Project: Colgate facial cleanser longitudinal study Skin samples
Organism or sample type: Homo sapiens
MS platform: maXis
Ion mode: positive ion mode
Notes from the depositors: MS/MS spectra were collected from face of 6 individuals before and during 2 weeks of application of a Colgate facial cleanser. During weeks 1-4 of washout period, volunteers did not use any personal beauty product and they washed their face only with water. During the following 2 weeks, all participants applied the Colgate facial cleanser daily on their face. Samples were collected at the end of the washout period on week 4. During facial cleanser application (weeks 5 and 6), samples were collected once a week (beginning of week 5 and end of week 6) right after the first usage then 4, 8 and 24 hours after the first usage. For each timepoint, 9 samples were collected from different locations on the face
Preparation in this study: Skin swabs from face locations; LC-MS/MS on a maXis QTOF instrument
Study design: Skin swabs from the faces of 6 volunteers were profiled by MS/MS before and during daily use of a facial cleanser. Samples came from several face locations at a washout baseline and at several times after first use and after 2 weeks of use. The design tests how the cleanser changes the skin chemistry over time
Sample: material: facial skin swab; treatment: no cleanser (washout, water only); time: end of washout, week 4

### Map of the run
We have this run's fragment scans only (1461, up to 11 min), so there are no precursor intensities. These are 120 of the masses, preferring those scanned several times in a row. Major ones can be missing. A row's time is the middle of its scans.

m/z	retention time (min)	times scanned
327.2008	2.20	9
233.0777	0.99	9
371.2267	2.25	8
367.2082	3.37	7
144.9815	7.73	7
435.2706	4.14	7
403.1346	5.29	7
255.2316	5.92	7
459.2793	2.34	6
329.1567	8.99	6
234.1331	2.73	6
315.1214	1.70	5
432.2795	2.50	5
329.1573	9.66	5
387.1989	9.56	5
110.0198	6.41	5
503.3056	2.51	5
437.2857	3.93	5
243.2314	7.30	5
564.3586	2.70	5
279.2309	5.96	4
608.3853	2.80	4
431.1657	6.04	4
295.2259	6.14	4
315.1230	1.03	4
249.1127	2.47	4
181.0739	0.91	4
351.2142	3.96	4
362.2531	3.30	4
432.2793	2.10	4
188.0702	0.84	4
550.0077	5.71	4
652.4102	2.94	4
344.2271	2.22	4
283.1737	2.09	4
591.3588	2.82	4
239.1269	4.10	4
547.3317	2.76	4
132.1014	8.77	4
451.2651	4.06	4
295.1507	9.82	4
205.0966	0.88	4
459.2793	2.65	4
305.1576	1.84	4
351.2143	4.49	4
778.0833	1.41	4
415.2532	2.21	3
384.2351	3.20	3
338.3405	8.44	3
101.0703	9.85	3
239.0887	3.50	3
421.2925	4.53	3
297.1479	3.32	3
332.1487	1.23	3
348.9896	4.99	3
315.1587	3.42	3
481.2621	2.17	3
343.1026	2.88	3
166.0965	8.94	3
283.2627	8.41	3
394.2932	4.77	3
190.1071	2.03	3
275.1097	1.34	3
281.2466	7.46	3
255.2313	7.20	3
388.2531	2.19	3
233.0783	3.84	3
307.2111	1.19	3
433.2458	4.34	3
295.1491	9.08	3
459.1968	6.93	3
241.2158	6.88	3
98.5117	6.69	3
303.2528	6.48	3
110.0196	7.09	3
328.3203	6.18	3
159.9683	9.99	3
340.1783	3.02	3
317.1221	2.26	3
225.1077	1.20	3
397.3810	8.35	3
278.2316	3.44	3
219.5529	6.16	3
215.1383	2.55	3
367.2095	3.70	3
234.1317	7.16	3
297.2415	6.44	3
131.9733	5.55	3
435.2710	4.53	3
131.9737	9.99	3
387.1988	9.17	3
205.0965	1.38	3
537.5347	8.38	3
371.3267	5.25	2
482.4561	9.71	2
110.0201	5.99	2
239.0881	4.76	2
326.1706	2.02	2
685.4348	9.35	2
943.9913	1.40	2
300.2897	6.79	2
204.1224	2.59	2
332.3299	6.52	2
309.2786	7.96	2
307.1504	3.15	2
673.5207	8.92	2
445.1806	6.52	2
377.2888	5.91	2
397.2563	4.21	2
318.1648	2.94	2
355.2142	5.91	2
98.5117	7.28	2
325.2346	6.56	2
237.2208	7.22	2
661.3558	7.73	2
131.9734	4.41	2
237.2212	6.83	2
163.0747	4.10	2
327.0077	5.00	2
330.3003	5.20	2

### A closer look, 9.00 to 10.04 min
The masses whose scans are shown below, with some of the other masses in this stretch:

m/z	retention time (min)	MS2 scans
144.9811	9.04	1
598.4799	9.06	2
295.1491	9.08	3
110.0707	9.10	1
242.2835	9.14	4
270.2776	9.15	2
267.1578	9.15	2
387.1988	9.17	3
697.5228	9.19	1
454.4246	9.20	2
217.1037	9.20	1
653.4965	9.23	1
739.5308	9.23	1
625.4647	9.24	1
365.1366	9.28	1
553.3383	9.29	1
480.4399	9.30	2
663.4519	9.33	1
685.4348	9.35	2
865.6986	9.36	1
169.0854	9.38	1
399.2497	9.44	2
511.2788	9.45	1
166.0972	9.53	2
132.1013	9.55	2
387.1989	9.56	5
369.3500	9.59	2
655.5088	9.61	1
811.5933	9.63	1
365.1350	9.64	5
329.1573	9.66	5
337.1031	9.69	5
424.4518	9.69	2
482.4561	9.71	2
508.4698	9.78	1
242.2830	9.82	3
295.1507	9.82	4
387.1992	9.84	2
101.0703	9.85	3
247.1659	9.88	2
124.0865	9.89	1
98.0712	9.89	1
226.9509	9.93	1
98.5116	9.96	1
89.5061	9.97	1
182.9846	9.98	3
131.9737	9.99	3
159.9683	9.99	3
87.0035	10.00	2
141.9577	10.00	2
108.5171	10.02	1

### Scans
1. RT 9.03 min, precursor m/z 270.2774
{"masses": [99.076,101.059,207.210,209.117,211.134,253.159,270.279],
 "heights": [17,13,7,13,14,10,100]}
Best ion formula, uncertain: C17H36NO+. A better scan would help confirm this.

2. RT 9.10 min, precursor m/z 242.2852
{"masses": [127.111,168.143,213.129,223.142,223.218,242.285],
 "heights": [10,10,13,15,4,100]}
Best ion formula, uncertain: C16H36N+.

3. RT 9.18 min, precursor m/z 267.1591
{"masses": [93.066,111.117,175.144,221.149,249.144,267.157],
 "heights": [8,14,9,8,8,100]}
C15H23O4+; most likely C15H22O4 as [M+H]+. No structure assigned.

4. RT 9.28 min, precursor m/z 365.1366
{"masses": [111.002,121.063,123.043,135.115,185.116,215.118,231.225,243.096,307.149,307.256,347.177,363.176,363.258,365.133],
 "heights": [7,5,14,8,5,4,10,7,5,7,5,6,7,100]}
Best ion formula, uncertain: C20H22NaO5+. This ion alone may not settle the call.

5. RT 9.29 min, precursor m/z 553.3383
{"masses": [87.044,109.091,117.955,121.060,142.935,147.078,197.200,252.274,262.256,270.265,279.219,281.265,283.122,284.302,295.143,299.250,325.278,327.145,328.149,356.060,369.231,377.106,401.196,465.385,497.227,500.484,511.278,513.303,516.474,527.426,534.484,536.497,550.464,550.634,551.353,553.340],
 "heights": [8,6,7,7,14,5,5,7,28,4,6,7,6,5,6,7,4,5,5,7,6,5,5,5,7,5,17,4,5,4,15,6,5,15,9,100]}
Composition C32H51NaO4P+; not identified further. This ion alone may not settle the call.

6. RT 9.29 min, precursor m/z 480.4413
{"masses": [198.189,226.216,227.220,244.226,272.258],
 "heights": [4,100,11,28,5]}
Best ion formula, uncertain: C30H58NO3+. A better scan would help confirm this. (p = 0.82).
Peak assignments: 226.216: C14H28NO+; 244.226: C14H30NO2+; 272.258: C16H34NO2+

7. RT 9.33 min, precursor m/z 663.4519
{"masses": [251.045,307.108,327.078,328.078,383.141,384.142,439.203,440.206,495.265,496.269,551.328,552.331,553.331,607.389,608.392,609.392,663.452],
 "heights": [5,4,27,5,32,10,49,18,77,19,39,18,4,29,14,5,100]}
[M+H]+ of Tris(2,4-di-tert-butylphenyl)phosphate (C42H63O4P); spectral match. CC(C)(C)c1ccc(OP(=O)(Oc2ccc(C(C)(C)C)cc2C(C)(C)C)Oc2ccc(C(C)(C)C)cc2C(C)(C)C)c(C(C)(C)C)c1. Belongs to Organic phosphoric acids and derivatives.
Peak assignments: 383.141: C22H24O4P+; 439.203: C26H32O4P+; 495.265: C30H40O4P+; 551.328: C34H48O4P+; 607.389: C38H56O4P+ loss of C4H8; 663.452: C42H64O4P+ (precursor)

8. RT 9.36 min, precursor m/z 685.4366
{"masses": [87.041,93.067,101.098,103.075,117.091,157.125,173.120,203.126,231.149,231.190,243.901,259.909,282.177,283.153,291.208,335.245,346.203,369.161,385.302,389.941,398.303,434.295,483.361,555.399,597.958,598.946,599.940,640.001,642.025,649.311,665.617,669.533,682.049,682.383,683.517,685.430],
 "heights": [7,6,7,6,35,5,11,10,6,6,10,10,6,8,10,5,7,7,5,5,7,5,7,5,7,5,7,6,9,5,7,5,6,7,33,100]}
Elutes with scan 7, and together they fit one molecule, C42H63O4P, as [M+H]+ there and [M+Na]+ here. That would make the ion C42H63NaO4P+.

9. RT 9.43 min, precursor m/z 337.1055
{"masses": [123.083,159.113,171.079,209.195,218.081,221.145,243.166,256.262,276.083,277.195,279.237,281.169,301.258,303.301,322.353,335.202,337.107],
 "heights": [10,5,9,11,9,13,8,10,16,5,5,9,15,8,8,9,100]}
Best ion formula, uncertain: C18H18NaO5+. A better scan would help confirm this.

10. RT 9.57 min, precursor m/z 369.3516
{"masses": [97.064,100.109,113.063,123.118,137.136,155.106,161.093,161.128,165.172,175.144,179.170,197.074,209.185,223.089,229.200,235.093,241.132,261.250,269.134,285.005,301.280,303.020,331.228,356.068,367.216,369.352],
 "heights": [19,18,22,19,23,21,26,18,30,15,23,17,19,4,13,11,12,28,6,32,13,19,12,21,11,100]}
Composition C27H45+; not identified further. A better scan would help confirm this. Some main peaks are unassigned, so the spectrum may be mixed.

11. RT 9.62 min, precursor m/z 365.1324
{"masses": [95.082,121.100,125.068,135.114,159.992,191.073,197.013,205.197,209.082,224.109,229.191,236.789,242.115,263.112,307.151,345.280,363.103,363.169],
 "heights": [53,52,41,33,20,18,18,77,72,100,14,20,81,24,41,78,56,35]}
Best ion formula, uncertain: C20H22NaO5+. This ion alone may not settle the call.

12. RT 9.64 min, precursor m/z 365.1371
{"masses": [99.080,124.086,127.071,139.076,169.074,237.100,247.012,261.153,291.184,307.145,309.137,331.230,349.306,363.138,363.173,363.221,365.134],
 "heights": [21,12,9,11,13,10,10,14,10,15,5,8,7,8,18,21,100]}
Best ion formula, uncertain: C20H22NaO5+. This ion alone may not settle the call.

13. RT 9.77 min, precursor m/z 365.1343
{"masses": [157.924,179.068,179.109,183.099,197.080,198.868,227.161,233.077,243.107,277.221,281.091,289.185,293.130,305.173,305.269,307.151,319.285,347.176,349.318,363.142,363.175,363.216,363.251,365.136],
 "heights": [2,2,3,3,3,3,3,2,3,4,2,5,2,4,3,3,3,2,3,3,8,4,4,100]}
Composition C20H22NaO5+; not identified further. This ion alone may not settle the call.

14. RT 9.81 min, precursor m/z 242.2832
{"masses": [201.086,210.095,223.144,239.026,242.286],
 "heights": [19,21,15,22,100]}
Composition C16H36N+; not identified further.

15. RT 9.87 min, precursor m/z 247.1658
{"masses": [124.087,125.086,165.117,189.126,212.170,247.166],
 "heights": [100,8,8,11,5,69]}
Best ion formula, uncertain: C12H19N6+. (p = 0.62).
Peak assignments: 124.087: C6H10N3+; 247.166: C12H19N6+ (precursor)

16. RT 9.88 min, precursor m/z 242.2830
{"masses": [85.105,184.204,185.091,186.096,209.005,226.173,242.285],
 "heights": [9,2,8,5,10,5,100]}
Best ion formula, uncertain: C16H36N+.

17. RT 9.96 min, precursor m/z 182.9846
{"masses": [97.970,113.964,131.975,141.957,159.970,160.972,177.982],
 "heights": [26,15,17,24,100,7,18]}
Reads as inorganic or metal-containing ion. (p = 0.80)

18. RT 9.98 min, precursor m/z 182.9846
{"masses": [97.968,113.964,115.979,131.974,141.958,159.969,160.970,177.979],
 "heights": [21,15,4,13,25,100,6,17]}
Reads as inorganic or metal-containing ion. (p = 0.80)

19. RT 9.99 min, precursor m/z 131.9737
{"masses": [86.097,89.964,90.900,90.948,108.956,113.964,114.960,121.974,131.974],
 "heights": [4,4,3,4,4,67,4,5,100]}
Probably not a sample metabolite as such: iron adduct ion, FeC2H6NO2+. A better scan would help confirm this. (p = 0.94)

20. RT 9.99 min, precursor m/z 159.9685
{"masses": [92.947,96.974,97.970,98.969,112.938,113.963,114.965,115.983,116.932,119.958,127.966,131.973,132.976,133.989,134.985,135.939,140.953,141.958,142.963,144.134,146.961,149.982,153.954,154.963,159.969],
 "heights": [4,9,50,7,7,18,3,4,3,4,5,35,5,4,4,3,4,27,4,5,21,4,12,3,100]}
Reads as inorganic or metal-containing ion. (p = 0.80)

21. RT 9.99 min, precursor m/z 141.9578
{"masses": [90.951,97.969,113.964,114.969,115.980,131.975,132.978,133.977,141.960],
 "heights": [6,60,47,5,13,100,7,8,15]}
Reads as inorganic or metal-containing ion. (p = 0.80)

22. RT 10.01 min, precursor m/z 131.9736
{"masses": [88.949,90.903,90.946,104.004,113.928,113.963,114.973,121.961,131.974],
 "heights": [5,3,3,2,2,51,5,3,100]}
Probably not a sample metabolite as such: iron adduct ion, FeC2H6NO2+. (p = 0.96)

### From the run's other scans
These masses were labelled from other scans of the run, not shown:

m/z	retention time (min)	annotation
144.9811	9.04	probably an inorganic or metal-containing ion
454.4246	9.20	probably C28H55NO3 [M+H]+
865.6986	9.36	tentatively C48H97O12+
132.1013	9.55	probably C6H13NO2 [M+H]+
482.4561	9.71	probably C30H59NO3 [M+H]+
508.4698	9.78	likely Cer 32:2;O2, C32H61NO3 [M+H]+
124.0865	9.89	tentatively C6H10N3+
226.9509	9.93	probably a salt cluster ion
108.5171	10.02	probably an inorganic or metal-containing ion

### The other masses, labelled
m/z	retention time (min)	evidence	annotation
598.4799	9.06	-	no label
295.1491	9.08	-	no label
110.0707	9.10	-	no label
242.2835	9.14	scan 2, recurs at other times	tentatively C16H36N+ (perhaps background, or a peak's tail)
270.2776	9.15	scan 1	tentatively C17H36NO+
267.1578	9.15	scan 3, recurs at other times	probably C15H22O4 [M+H]+ (perhaps background, or a peak's tail)
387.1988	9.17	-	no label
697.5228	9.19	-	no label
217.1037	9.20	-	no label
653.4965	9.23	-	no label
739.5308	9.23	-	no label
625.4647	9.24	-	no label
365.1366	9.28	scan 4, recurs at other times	tentatively C20H22NaO5+ (perhaps background, or a peak's tail)
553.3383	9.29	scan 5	probably C32H51NaO4P+
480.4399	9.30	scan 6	tentatively C30H58NO3+
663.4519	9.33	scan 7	putatively Tris(2,4-di-tert-butylphenyl)phosphate, C42H63O4P [M+H]+, usually a lab contaminant
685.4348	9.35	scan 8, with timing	probably [M+Na]+ of the molecule that gives 663.4519 (putatively Tris(2,4-di-tert-butylphenyl)phosphate), usually a lab contaminant
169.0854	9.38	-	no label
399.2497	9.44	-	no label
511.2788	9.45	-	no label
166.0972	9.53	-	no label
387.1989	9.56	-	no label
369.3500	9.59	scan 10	probably C27H45+ (the spectrum may be mixed)
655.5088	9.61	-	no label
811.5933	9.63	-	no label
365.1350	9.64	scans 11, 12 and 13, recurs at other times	tentatively C20H22NaO5+ (perhaps background, or a peak's tail)
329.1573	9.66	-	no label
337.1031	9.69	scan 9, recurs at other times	tentatively C18H18NaO5+ (perhaps background, or a peak's tail)
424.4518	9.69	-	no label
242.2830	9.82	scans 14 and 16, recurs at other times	probably C16H36N+ (perhaps background, or a peak's tail)
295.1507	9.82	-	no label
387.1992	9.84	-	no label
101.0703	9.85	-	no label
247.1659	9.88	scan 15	tentatively C12H19N6+
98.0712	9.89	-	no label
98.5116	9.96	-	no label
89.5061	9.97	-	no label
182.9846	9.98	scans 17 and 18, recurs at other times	probably an inorganic or metal-containing ion (perhaps background, or a peak's tail)
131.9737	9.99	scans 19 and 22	probably an iron adduct ion
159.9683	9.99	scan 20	probably an inorganic or metal-containing ion
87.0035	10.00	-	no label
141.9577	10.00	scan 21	probably an inorganic or metal-containing ion

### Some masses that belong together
- At 9.33 min, 2 masses probably come from one molecule, putatively Tris(2,4-di-tert-butylphenyl)phosphate (C42H63O4P), usually a lab contaminant: 663.4519 [M+H]+ and 685.4348 [M+Na]+.